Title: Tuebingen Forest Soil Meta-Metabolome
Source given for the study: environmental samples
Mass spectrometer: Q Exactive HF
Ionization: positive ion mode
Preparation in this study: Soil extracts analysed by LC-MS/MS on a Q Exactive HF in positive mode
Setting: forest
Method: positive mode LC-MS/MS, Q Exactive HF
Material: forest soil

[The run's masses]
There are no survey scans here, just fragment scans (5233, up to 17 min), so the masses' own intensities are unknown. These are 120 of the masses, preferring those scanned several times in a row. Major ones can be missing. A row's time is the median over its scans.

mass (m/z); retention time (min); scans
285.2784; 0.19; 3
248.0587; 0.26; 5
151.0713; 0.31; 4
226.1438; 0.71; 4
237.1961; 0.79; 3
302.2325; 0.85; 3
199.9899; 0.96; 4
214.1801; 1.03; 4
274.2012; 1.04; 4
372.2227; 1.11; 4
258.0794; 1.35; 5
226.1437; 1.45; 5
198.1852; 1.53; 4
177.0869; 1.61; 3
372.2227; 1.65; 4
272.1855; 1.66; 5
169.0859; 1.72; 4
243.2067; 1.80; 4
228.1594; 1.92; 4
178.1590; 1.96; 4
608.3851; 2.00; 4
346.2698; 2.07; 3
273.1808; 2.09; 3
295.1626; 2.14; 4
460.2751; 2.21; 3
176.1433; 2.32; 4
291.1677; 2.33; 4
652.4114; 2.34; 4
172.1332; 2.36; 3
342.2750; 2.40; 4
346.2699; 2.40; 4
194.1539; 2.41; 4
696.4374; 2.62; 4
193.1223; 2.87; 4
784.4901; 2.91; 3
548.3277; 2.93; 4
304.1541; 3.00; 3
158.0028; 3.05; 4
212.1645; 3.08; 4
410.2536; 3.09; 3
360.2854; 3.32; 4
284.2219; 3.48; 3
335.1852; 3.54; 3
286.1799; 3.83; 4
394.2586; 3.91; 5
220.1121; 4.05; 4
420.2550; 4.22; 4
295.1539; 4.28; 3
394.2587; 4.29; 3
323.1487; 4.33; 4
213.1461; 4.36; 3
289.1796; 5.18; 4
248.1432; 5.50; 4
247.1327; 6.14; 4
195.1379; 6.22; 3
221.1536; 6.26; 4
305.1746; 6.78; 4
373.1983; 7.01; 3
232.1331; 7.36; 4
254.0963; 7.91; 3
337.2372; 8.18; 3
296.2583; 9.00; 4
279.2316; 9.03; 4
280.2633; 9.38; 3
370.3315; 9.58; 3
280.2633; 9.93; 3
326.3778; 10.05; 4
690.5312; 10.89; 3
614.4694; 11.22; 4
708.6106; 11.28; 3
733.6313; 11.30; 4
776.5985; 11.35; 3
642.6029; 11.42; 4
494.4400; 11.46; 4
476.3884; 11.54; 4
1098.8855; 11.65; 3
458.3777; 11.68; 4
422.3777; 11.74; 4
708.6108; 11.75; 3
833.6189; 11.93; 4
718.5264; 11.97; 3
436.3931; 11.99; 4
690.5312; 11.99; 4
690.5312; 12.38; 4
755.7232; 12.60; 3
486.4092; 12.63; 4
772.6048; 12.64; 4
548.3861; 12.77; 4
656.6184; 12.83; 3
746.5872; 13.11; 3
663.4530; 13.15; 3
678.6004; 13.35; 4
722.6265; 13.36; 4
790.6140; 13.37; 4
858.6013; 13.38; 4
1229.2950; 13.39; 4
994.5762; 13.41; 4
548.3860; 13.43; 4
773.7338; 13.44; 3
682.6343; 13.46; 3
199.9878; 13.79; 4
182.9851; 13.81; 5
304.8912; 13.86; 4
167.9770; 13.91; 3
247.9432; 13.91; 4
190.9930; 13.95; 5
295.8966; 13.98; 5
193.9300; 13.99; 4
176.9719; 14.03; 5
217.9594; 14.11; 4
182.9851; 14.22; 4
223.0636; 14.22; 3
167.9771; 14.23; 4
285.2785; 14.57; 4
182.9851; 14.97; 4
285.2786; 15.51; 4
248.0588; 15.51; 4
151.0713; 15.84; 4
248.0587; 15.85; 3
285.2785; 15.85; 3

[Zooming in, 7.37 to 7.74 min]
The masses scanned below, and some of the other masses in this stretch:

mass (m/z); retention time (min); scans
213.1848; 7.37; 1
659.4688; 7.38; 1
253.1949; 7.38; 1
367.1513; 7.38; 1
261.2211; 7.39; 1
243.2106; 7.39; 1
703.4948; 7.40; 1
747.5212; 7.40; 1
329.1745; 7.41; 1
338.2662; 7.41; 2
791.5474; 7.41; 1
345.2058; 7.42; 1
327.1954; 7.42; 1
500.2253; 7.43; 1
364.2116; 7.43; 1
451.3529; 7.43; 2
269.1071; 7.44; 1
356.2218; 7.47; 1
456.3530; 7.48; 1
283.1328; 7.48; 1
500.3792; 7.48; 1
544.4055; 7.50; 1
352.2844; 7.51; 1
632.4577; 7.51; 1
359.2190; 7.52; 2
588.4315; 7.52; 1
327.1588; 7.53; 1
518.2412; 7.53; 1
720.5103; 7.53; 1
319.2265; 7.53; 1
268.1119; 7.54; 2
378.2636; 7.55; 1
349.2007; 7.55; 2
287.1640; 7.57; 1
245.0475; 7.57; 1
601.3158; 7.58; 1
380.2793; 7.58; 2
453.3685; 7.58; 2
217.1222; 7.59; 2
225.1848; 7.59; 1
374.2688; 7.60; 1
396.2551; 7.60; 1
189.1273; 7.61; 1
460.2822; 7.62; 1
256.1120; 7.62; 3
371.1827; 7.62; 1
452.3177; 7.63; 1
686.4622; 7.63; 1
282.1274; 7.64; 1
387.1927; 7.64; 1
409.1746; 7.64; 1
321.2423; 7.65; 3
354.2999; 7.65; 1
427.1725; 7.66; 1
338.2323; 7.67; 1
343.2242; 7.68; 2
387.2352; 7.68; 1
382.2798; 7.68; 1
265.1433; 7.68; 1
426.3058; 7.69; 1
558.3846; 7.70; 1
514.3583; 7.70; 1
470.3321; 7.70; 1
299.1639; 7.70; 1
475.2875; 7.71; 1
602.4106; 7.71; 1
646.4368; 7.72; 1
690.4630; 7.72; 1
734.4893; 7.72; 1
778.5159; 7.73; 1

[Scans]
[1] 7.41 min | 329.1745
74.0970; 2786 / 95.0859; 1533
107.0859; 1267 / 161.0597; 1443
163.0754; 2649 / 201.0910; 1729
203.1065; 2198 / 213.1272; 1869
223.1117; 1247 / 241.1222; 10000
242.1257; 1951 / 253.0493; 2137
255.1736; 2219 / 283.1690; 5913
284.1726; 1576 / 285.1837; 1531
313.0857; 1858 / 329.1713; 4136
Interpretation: Composition C20H25O4+; not identified further.
Fragment ions:
  329.1713 = C20H25O4+ precursor
  283.1690 = C19H23O2+ (loss of CH2O2)
  241.1222 = C16H17O2+ (loss of C4H8O2)
  223.1117 = C16H15O+
  213.1272 = C15H17O+
  203.1065 = C13H15O2+
  201.0910 = C13H13O2+
  163.0754 = C10H11O2+
  161.0597 = C10H9O2+
  107.0859 = C8H11+
  95.0859 = C7H11+

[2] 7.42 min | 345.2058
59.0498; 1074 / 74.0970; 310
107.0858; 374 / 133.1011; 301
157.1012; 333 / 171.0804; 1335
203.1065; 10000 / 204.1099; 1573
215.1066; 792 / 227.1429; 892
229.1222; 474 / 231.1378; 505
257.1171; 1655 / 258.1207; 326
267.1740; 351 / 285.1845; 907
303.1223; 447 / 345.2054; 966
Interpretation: C21H29O4+; most likely C21H28O4 as [M+H]+. No structure assigned. Likely class: Prenol lipids.
Possible structures for C21H28O4 [M+H]+ (probability):
  Methyl 15-hydroxy-7-oxodehydroabietate, COC(=O)C1(C)CCCC2(C)c3ccc(C(C)(C)O)cc3C(=O)CC12 (38%)
  COC(=O)C1(C)CCCC2(C)c3cc(OC)c(C(C)=O)cc3CCC12 (27%)
  COC(=O)C1(C)CCCC2(C)c3cc(O)c(C(C)C)cc3C(=O)CC12 (5%)
  other (30%)
Fragment ions:
  345.2054 = C21H29O4+ precursor
  285.1845 = C19H25O2+ (loss of C2H4O2)
  257.1171 = C16H17O3+ (loss of C5H12O)
  231.1378 = C15H19O2+
  229.1222 = C15H17O2+
  227.1429 = C16H19O+
  215.1066 = C14H15O2+
  203.1065 = C13H15O2+
  171.0804 = C12H11O+
  59.0498 = C3H7O+

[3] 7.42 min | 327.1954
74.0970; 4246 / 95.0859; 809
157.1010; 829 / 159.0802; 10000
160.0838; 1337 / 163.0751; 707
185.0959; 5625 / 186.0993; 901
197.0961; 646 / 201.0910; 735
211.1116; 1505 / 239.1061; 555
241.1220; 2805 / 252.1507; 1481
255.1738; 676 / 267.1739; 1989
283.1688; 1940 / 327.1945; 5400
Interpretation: Composition C21H27O3+; not identified further.
Possible structures for C21H26O3 [M+H]+ (probability):
  COC(=O)C1(C)CCCC2(C)c3ccc(C=CC=O)cc3CCC12 (7%)
  C=C(C)c1ccc2c(c1)C(=O)CC1C(C)(C(=O)OC)CCCC21C (in silico) (6%)
  other (87%)
Fragment ions:
  327.1945 = C21H27O3+ precursor
  283.1688 = C19H23O2+ (loss of C2H4O)
  267.1739 = C19H23O+ (loss of C2H4O2)
  255.1738 = C18H23O+ (loss of C3H4O2)
  252.1507 = C18H20O+•
  241.1220 = C16H17O2+ (loss of C5H10O)
  239.1061 = C16H15O2+ (loss of C5H12O)
  211.1116 = C15H15O+
  201.0910 = C13H13O2+
  197.0961 = C14H13O+
  185.0959 = C13H13O+
  163.0751 = C10H11O2+
  159.0802 = C11H11O+
  157.1010 = C12H13+
  95.0859 = C7H11+

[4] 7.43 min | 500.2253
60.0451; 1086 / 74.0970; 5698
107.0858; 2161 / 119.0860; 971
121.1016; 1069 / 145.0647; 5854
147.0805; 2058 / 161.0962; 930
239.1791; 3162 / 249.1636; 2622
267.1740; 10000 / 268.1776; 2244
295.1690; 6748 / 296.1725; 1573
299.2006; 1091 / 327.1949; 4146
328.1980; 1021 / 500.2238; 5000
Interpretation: Fragments with one fitting formula: 145.0647 C10H9O+, 119.0860 C9H11+, 107.0858 C8H11+, 74.0970 C4H12N+.

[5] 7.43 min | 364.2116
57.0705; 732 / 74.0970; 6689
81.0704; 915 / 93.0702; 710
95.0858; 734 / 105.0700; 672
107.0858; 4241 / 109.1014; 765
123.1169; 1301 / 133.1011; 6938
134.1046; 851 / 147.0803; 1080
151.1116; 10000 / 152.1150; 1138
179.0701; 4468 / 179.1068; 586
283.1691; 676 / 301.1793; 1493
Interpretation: Composition C20H30NO5+; not identified further.
Fragment ions:
  301.1793 = C19H25O3+ (loss of CH5NO2)
  283.1691 = C19H23O2+
  179.1068 = C11H15O2+
  179.0701 = C10H11O3+
  151.1116 = C10H15O+
  147.0803 = C10H11O+
  123.1169 = C9H15+
  109.1014 = C8H13+
  107.0858 = C8H11+
  105.0700 = C8H9+
  95.0858 = C7H11+
  93.0702 = C7H9+
  81.0704 = C6H9+
  57.0705 = C4H9+

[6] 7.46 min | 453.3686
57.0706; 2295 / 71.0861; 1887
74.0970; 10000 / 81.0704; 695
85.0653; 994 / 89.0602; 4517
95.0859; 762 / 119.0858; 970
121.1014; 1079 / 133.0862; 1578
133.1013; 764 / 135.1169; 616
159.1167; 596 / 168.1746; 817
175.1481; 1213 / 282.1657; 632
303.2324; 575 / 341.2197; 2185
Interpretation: Tentative composition C26H49N2O4+. Another ion of the same compound would help confirm this.
Fragment ions:
  175.1481 = C13H19+
  168.1746 = C11H22N+
  135.1169 = C10H15+
  119.0858 = C9H11+
  95.0859 = C7H11+
  85.0653 = C5H9O+
  81.0704 = C6H9+
  74.0970 = C4H12N+
  71.0861 = C5H11+
  57.0706 = C4H9+

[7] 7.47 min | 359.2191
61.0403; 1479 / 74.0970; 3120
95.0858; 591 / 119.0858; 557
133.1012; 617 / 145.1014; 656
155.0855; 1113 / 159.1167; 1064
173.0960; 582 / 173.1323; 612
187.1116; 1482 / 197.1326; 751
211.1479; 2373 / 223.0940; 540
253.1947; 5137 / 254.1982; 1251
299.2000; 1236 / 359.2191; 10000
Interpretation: C20H32NaO4+; most likely C20H32O4 as [M+Na]+. No structure assigned.
Fragment ions:
  359.2191 = C20H32NaO4+ precursor
  299.2000 = C20H27O2+
  253.1947 = C19H25+
  223.0940 = C10H16NaO4+
  197.1326 = C15H17+
  187.1116 = C13H15O+
  173.1323 = C13H17+
  173.0960 = C12H13O+
  155.0855 = C12H11+
  119.0858 = C9H11+
  95.0858 = C7H11+

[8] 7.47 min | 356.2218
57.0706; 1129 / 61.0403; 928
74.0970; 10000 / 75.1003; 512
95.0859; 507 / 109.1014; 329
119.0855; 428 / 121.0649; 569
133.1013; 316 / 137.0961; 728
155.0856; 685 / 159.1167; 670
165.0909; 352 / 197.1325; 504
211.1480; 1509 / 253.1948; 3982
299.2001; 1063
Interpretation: Tentative composition C22H30NO3+. Another ion of the same compound would help confirm this.
Fragment ions:
  299.2001 = C20H27O2+ (loss of C2H3NO)
  253.1948 = C19H25+
  211.1480 = C16H19+
  197.1325 = C15H17+
  155.0856 = C12H11+
  137.0961 = C9H13O+
  121.0649 = C8H9O+
  119.0855 = C9H11+
  95.0859 = C7H11+
  74.0970 = C4H12N+
  57.0706 = C4H9+

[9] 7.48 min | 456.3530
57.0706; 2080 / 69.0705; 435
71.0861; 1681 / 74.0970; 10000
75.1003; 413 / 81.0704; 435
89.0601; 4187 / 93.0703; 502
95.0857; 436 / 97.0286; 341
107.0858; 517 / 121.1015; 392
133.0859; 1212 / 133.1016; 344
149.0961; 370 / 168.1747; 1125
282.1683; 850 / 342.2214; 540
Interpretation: Composition C22H50NO8+; not identified further.
Fragment ions:
  168.1747 = C11H22N+
  107.0858 = C8H11+
  95.0857 = C7H11+
  93.0703 = C7H9+
  89.0601 = C4H9O2+
  81.0704 = C6H9+
  71.0861 = C5H11+
  69.0705 = C5H9+
  57.0706 = C4H9+

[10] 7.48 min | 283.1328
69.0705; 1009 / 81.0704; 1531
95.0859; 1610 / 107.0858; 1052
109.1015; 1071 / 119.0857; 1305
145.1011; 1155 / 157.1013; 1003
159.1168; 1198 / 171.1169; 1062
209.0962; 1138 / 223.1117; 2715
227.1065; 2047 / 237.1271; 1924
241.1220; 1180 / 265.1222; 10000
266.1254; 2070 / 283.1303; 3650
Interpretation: Composition C18H19O3+; not identified further.
Fragment ions:
  283.1303 = C18H19O3+ precursor
  265.1222 = C18H17O2+ (loss of H2O)
  241.1220 = C16H17O2+ (loss of C2H2O)
  237.1271 = C17H17O+ (loss of CH2O2)
  227.1065 = C15H15O2+ (loss of C3H4O)
  223.1117 = C16H15O+ (loss of C2H4O2)
  209.0962 = C15H13O+ (loss of C3H6O2)
  171.1169 = C13H15+
  157.1013 = C12H13+
  119.0857 = C9H11+
  109.1015 = C8H13+
  107.0858 = C8H11+
  95.0859 = C7H11+
  81.0704 = C6H9+
  69.0705 = C5H9+

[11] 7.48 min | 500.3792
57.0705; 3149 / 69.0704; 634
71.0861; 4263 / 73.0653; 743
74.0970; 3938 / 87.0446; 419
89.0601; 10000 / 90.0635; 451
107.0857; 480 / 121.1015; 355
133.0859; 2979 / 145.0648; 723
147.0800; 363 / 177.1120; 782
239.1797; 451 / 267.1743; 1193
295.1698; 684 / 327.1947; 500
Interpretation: Composition C24H54NO9+; not identified further. Likely class: Organooxygen compounds.
Fragment ions:
  267.1743 = C19H23O+
  239.1797 = C18H23+
  177.1120 = C8H17O4+
  145.0648 = C10H9O+
  107.0857 = C8H11+
  89.0601 = C4H9O2+
  87.0446 = C4H7O2+
  73.0653 = C4H9O+
  71.0861 = C5H11+
  69.0704 = C5H9+
  57.0705 = C4H9+

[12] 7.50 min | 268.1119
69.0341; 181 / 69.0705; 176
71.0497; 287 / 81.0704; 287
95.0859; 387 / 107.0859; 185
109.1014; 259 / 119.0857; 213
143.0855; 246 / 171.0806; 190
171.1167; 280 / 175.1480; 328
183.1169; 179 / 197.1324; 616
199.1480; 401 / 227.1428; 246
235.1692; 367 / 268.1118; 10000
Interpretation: Fragments with one fitting formula: 143.0855 C11H11+, 119.0857 C9H11+, 109.1014 C8H13+, 107.0859 C8H11+, 95.0859 C7H11+, 81.0704 C6H9+, 71.0497 C4H7O+.

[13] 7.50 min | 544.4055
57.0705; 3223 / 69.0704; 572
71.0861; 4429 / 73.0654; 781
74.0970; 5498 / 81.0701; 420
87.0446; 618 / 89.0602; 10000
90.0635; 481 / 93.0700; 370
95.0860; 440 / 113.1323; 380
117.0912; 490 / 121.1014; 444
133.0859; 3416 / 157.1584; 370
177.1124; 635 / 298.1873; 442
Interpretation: Composition C26H58NO10+; not identified further.
Fragment ions:
  298.1873 = C12H28NO7+
  177.1124 = C8H17O4+
  117.0912 = C6H13O2+
  95.0860 = C7H11+
  89.0602 = C4H9O2+
  87.0446 = C4H7O2+
  81.0701 = C6H9+
  73.0654 = C4H9O+
  71.0861 = C5H11+
  69.0704 = C5H9+
  57.0705 = C4H9+

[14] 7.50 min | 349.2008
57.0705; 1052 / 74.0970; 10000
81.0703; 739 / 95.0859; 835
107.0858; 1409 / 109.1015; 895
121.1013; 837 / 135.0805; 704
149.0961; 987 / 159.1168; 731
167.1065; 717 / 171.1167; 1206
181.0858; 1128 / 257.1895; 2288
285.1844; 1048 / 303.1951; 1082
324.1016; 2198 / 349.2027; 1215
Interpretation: C20H29O5+; most likely C20H28O5 as [M+H]+. No structure assigned. Much of the strong signal is not assigned to this ion.

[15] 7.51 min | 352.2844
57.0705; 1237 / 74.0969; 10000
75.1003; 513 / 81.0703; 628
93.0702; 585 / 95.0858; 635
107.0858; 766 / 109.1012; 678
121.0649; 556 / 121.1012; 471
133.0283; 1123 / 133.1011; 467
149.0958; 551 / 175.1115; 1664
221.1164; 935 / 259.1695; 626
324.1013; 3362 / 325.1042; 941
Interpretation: Composition C21H38NO3+; not identified further.
Fragment ions:
  175.1115 = C12H15O+
  149.0958 = C10H13O+
  133.0283 = C8H5O2+
  121.0649 = C8H9O+
  109.1012 = C8H13+
  107.0858 = C8H11+
  95.0858 = C7H11+
  93.0702 = C7H9+
  81.0703 = C6H9+
  57.0705 = C4H9+

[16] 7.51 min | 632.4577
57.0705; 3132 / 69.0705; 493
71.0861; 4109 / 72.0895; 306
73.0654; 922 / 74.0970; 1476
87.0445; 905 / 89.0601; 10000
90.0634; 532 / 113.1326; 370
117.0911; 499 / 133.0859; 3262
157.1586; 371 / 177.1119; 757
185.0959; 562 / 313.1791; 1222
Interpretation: Composition C30H66NO12+; not identified further. Likely class: Organooxygen compounds.
Fragment ions:
  185.0959 = C13H13O+
  177.1119 = C8H17O4+
  117.0911 = C6H13O2+
  89.0601 = C4H9O2+
  87.0445 = C4H7O2+
  73.0654 = C4H9O+
  71.0861 = C5H11+
  69.0705 = C5H9+
  57.0705 = C4H9+

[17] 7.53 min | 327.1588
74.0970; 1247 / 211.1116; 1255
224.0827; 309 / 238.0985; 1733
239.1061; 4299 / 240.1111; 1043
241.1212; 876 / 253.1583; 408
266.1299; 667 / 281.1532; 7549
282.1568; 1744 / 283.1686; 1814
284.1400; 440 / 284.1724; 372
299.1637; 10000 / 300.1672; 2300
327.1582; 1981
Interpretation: Composition C20H23O4+; not identified further.
Possible structures for C20H22O4 [M+H]+ (probability):
  triptonolide, CC(C)c1ccc2c(c1O)C(=O)CC1C3=C(CCC21C)C(=O)OC3 (24%)
  CC(C)C1=CC2=CC3OC(=O)C4(C)CCC=C(C2=C(O)C1=O)C34C (11%)
  CC(C)c1cc2c(cc1O)C1(C)CCCC3(C)C(=O)OC(=C31)C2=O (9%)
  Triptoquinonide, CC(C)C1=CC(=O)C2=C(CCC3C4=C(CCC23C)C(=O)OC4)C1=O (5%)
  other (51%)
Fragment ions:
  327.1582 = C20H23O4+ precursor
  299.1637 = C19H23O3+ (loss of CO)
  281.1532 = C19H21O2+ (loss of CH2O2)
  253.1583 = C18H21O+ (loss of C2H2O3)
  239.1061 = C16H15O2+ (loss of C4H8O2)
  238.0985 = C16H14O2+•
  211.1116 = C15H15O+

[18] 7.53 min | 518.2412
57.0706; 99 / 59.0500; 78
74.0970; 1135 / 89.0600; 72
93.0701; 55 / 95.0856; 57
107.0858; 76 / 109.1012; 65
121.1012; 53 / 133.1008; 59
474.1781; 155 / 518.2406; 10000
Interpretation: Fragments with one fitting formula: 109.1012 C8H13+, 107.0858 C8H11+, 95.0856 C7H11+, 89.0600 C4H9O2+, 74.0970 C4H12N+.

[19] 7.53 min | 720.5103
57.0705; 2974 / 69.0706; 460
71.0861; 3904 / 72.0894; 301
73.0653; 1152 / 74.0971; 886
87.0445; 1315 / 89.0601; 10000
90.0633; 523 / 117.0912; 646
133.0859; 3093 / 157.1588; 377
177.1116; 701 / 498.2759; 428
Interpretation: C34H74NO14+; most likely C34H70O14 as [M+NH4]+. No structure assigned. Likely class: Organooxygen compounds.
Possible structures for C34H70O14 [M+NH4]+ (probability):
  CCCCCCCCOCCOCCOCCOCCOCCOCCOCCOCCOCCOCCOCCOCCOCCO (43%)
  other (57%)
Fragment ions:
  177.1116 = C8H17O4+
  117.0912 = C6H13O2+
  89.0601 = C4H9O2+
  87.0445 = C4H7O2+
  73.0653 = C4H9O+
  71.0861 = C5H11+
  69.0706 = C5H9+
  57.0705 = C4H9+

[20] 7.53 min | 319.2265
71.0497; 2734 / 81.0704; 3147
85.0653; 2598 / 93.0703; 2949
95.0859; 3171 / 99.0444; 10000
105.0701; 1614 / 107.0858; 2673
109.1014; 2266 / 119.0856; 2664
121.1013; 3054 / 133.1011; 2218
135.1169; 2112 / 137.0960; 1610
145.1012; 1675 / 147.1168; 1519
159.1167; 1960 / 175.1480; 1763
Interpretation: C20H31O3+; most likely C20H30O3 as [M+H]+. No structure assigned.
Possible structures for C20H30O3 [M+H]+ (probability):
  Steviol, C=C1CC23CCC4C(C)(C(=O)O)CCCC4(C)C2CCC1(O)C3 (44%)
  C=CC1(C)C=C2CCC3C(C)(C(=O)O)CCCC3(C)C2CC1O (7%)
  CC(=O)C1CCC2C3CCC4CC(=O)OCC4(C)C3CCC12C (4%)
  CC1=CC(=O)C(=O)C(C)CC(CO)C(C)CC2C=C(C)C2CC1 (4%)
  4,5alpha-Dihydro-2-(hydroxymethylene)testosterone, CC12CCC3C(CCC4CC(=O)C(=CO)CC43C)C1CCC2O (3%)
  other (38%)
Fragment ions:
  175.1480 = C13H19+
  137.0960 = C9H13O+
  135.1169 = C10H15+
  119.0856 = C9H11+
  109.1014 = C8H13+
  107.0858 = C8H11+
  105.0701 = C8H9+
  99.0444 = C5H7O2+
  95.0859 = C7H11+
  93.0703 = C7H9+
  85.0653 = C5H9O+
  81.0704 = C6H9+
  71.0497 = C4H7O+

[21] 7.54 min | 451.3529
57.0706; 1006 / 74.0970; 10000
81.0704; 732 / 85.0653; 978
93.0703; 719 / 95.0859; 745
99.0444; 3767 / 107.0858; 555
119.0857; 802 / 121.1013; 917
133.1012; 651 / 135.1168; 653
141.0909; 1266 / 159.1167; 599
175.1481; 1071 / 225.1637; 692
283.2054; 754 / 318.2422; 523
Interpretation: Tentative composition C26H47N2O4+. Another ion of the same compound would help confirm this.
Fragment ions:
  225.1637 = C17H21+
  175.1481 = C13H19+
  141.0909 = C8H13O2+
  135.1168 = C10H15+
  119.0857 = C9H11+
  107.0858 = C8H11+
  99.0444 = C5H7O2+
  95.0859 = C7H11+
  93.0703 = C7H9+
  85.0653 = C5H9O+
  81.0704 = C6H9+
  74.0970 = C4H12N+
  57.0706 = C4H9+

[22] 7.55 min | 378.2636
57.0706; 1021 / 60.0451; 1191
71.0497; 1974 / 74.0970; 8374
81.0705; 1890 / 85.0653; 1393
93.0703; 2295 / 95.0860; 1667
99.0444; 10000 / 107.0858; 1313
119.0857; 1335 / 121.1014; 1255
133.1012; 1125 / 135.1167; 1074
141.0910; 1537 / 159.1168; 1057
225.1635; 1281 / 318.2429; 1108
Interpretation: Composition C22H36NO4+; not identified further.
Fragment ions:
  318.2429 = C20H32NO2+ (loss of C2H4O2)
  141.0910 = C8H13O2+
  135.1167 = C10H15+
  119.0857 = C9H11+
  107.0858 = C8H11+
  99.0444 = C5H7O2+
  95.0860 = C7H11+
  93.0703 = C7H9+
  85.0653 = C5H9O+
  81.0705 = C6H9+
  71.0497 = C4H7O+
  57.0706 = C4H9+

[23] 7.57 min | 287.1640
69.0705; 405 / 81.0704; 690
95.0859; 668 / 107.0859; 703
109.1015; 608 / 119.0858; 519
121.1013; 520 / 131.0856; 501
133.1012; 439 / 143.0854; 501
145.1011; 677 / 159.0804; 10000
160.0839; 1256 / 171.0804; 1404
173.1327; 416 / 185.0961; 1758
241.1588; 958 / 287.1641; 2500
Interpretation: C18H23O3+; most likely C18H22O3 as [M+H]+. No structure assigned. Likely class: Prenol lipids.
Possible structures for C18H22O3 [M+H]+ (probability):
  Cc1ccc2c(c1)C(=O)CC1C(C)(C(=O)O)CCCC21C (20%)
  Cc1ccc2c(c1)C1(C)CCCC(C)(C(=O)O)C1CC2=O (in silico) (3%)
  other (77%)
Fragment ions:
  287.1641 = C18H23O3+ precursor
  241.1588 = C17H21O+ (loss of CH2O2)
  185.0961 = C13H13O+
  173.1327 = C13H17+
  171.0804 = C12H11O+
  159.0804 = C11H11O+
  143.0854 = C11H11+
  119.0858 = C9H11+
  109.1015 = C8H13+
  107.0859 = C8H11+
  95.0859 = C7H11+
  81.0704 = C6H9+
  69.0705 = C5H9+

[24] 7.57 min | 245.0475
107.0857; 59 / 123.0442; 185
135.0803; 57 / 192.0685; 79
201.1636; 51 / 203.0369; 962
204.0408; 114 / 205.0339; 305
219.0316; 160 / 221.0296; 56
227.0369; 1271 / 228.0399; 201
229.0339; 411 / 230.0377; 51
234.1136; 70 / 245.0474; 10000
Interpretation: C13H10ClN2O+; most likely C13H9ClN2O as [M+H]+. No structure assigned.
Possible structures for C13H9ClN2O [M+H]+ (probability):
  1-(7-chloro-9H-pyrido[3,4-b]indol-1-yl)ethanone, CC(=O)c1nccc2c1[nH]c1cc(Cl)ccc12 (9%)
  CC(=O)c1nccc2c1[nH]c1ccc(Cl)cc12 (in silico) (4%)
  CC(=O)c1nccc2c1[nH]c1c(Cl)cccc12 (in silico) (3%)
  other (84%)
Fragment ions:
  245.0474 = C13H10ClN2O+ precursor
  227.0369 = C13H8ClN2+ (loss of H2O)
  219.0316 = C11H8ClN2O+ (loss of C2H2)
  203.0369 = C11H8ClN2+ (loss of C2H2O)

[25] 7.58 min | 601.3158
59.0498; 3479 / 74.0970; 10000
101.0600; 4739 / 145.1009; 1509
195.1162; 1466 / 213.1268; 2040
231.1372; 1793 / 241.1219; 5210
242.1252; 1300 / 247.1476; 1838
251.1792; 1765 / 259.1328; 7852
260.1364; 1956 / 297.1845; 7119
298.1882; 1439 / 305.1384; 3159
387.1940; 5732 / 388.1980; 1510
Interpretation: Fragments with one fitting formula: 101.0600 C5H9O2+, 74.0970 C4H12N+.

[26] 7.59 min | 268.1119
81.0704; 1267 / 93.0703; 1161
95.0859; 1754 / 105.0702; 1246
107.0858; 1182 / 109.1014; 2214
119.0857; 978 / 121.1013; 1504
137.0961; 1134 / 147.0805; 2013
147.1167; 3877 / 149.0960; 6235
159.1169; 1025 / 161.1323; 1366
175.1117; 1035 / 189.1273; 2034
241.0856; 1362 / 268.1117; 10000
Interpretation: Fragments with one fitting formula: 149.0960 C10H13O+, 137.0961 C9H13O+, 119.0857 C9H11+, 109.1014 C8H13+, 107.0858 C8H11+, 105.0702 C8H9+, 95.0859 C7H11+, 93.0703 C7H9+, 81.0704 C6H9+.

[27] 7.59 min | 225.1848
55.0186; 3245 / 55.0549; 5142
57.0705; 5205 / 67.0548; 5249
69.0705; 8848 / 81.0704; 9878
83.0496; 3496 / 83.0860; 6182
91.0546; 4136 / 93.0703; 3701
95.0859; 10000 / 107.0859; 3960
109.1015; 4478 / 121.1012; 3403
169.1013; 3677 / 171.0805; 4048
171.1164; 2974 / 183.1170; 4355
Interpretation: Composition C14H25O2+; not identified further.
Fragment ions:
  109.1015 = C8H13+
  107.0859 = C8H11+
  95.0859 = C7H11+
  93.0703 = C7H9+
  91.0546 = C7H7+
  83.0860 = C6H11+
  83.0496 = C5H7O+
  81.0704 = C6H9+
  69.0705 = C5H9+
  67.0548 = C5H7+
  57.0705 = C4H9+
  55.0549 = C4H7+
  55.0186 = C3H3O+

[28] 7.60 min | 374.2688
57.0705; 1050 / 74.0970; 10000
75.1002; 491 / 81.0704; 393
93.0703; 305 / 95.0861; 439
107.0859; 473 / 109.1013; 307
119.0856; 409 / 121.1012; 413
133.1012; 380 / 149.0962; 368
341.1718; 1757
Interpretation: Composition C23H36NO3+; not identified further.
Fragment ions:
  119.0856 = C9H11+
  107.0859 = C8H11+
  95.0861 = C7H11+
  74.0970 = C4H12N+
  57.0705 = C4H9+

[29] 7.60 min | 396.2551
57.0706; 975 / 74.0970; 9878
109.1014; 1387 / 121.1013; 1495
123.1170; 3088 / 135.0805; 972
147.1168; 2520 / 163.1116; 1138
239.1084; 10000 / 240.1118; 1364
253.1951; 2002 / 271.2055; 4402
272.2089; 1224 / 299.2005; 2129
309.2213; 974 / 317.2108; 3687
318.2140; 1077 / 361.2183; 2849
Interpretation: Precursor loses H2O + NH3 to 361.2183. Fragments with one fitting formula: 163.1116 C11H15O+, 135.0805 C9H11O+, 123.1170 C9H15+, 109.1014 C8H13+, 74.0970 C4H12N+.

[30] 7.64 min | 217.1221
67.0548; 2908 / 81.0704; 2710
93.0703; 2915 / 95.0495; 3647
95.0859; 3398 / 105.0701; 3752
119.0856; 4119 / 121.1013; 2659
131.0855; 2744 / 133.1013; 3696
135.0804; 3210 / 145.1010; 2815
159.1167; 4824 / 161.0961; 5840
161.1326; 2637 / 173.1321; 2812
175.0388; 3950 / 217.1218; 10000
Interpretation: Composition C14H17O2+; not identified further.
Fragment ions:
  217.1218 = C14H17O2+ precursor
  173.1321 = C13H17+ (loss of CO2)
  161.1326 = C12H17+ (loss of C2O2)
  161.0961 = C11H13O+ (loss of C3H4O)
  135.0804 = C9H11O+ (loss of C5H6O)
  119.0856 = C9H11+ (loss of C5H6O2)
  105.0701 = C8H9+
  95.0859 = C7H11+
  95.0495 = C6H7O+
  93.0703 = C7H9+
  81.0704 = C6H9+
  67.0548 = C5H7+

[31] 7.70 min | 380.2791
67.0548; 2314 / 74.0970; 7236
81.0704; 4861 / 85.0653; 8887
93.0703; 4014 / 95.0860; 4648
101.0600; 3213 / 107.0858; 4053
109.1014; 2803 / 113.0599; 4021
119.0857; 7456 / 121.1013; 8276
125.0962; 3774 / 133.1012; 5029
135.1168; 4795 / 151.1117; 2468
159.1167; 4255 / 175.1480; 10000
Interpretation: Composition C22H38NO4+; not identified further.
Fragment ions:
  175.1480 = C13H19+
  151.1117 = C10H15O+
  135.1168 = C10H15+
  125.0962 = C8H13O+
  119.0857 = C9H11+
  113.0599 = C6H9O2+
  109.1014 = C8H13+
  107.0858 = C8H11+
  101.0600 = C5H9O2+
  95.0860 = C7H11+
  93.0703 = C7H9+
  85.0653 = C5H9O+
  81.0704 = C6H9+
  67.0548 = C5H7+

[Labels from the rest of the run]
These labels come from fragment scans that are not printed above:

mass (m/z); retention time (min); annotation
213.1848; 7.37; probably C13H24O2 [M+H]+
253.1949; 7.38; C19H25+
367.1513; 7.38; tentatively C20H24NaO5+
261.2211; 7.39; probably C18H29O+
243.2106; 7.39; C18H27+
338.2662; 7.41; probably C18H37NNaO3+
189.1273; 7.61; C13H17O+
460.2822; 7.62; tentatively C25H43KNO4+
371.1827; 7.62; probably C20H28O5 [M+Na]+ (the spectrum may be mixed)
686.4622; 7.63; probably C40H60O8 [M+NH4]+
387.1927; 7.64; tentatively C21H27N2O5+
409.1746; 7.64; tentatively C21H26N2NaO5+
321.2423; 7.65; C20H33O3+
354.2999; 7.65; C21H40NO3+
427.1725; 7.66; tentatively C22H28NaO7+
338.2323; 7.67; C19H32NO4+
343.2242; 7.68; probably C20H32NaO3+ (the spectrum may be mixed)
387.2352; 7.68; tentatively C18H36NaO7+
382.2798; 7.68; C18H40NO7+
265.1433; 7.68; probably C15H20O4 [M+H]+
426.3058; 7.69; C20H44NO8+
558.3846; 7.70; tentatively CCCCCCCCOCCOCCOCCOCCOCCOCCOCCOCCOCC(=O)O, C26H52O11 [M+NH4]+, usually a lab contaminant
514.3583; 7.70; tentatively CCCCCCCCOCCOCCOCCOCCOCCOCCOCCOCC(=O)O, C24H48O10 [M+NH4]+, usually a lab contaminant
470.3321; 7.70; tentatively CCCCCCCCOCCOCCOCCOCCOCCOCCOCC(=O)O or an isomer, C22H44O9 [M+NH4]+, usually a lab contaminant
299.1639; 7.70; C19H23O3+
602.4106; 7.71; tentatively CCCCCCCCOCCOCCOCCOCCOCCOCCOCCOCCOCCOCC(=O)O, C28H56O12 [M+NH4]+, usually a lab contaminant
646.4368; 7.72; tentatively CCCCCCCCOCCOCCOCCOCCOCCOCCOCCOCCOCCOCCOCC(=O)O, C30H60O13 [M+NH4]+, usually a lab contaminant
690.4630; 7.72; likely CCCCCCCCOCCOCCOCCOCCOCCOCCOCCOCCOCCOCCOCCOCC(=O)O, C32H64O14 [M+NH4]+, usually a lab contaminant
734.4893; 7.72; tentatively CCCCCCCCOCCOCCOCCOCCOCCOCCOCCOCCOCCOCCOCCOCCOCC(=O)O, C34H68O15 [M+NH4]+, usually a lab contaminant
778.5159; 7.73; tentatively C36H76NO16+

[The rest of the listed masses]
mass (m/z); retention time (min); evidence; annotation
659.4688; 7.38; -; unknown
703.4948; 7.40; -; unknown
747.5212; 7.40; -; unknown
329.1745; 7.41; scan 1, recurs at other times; C20H25O4+ (perhaps background, or a peak's tail)
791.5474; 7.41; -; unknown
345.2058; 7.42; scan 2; probably C21H28O4 [M+H]+
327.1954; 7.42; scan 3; C21H27O3+
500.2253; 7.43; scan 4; unknown
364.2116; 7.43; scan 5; C20H30NO5+
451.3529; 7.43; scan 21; tentatively C26H47N2O4+
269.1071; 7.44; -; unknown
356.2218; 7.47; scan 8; tentatively C22H30NO3+
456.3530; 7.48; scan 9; C22H50NO8+
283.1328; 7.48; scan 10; C18H19O3+
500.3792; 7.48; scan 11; C24H54NO9+
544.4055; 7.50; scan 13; C26H58NO10+
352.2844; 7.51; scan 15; C21H38NO3+
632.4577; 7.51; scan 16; C30H66NO12+
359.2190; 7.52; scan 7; probably C20H32O4 [M+Na]+
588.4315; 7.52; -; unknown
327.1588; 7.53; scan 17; C20H23O4+
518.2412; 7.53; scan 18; unknown
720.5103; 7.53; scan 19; probably C34H70O14 [M+NH4]+
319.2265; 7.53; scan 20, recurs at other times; probably C20H30O3 [M+H]+ (perhaps background, or a peak's tail)
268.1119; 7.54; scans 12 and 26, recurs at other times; unknown (perhaps background, or a peak's tail)
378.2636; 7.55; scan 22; C22H36NO4+
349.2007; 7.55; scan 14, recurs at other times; probably C20H28O5 [M+H]+ (the spectrum may be mixed) (perhaps background, or a peak's tail)
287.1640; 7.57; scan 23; probably C18H22O3 [M+H]+
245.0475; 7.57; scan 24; probably C13H9ClN2O [M+H]+
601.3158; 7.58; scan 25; unknown
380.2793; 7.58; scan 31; C22H38NO4+
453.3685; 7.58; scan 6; tentatively C26H49N2O4+
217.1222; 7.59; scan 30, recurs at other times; C14H17O2+ (perhaps background, or a peak's tail)
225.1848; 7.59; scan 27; C14H25O2+
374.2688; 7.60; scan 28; C23H36NO3+
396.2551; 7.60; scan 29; unknown
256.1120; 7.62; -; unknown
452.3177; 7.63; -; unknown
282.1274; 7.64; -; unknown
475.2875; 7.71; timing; probably [M+Na]+ of the molecule that gives 470.3321 (tentatively CCCCCCCCOCCOCCOCCOCCOCCOCCOCC(=O)O or an isomer), usually a lab contaminant

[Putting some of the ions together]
- At 7.70 min, 2 masses probably come from one molecule, tentatively CCCCCCCCOCCOCCOCCOCCOCCOCCOCC(=O)O or an isomer (C22H44O9), usually a lab contaminant: 470.3321 [M+NH4]+ and 475.2875 [M+Na]+.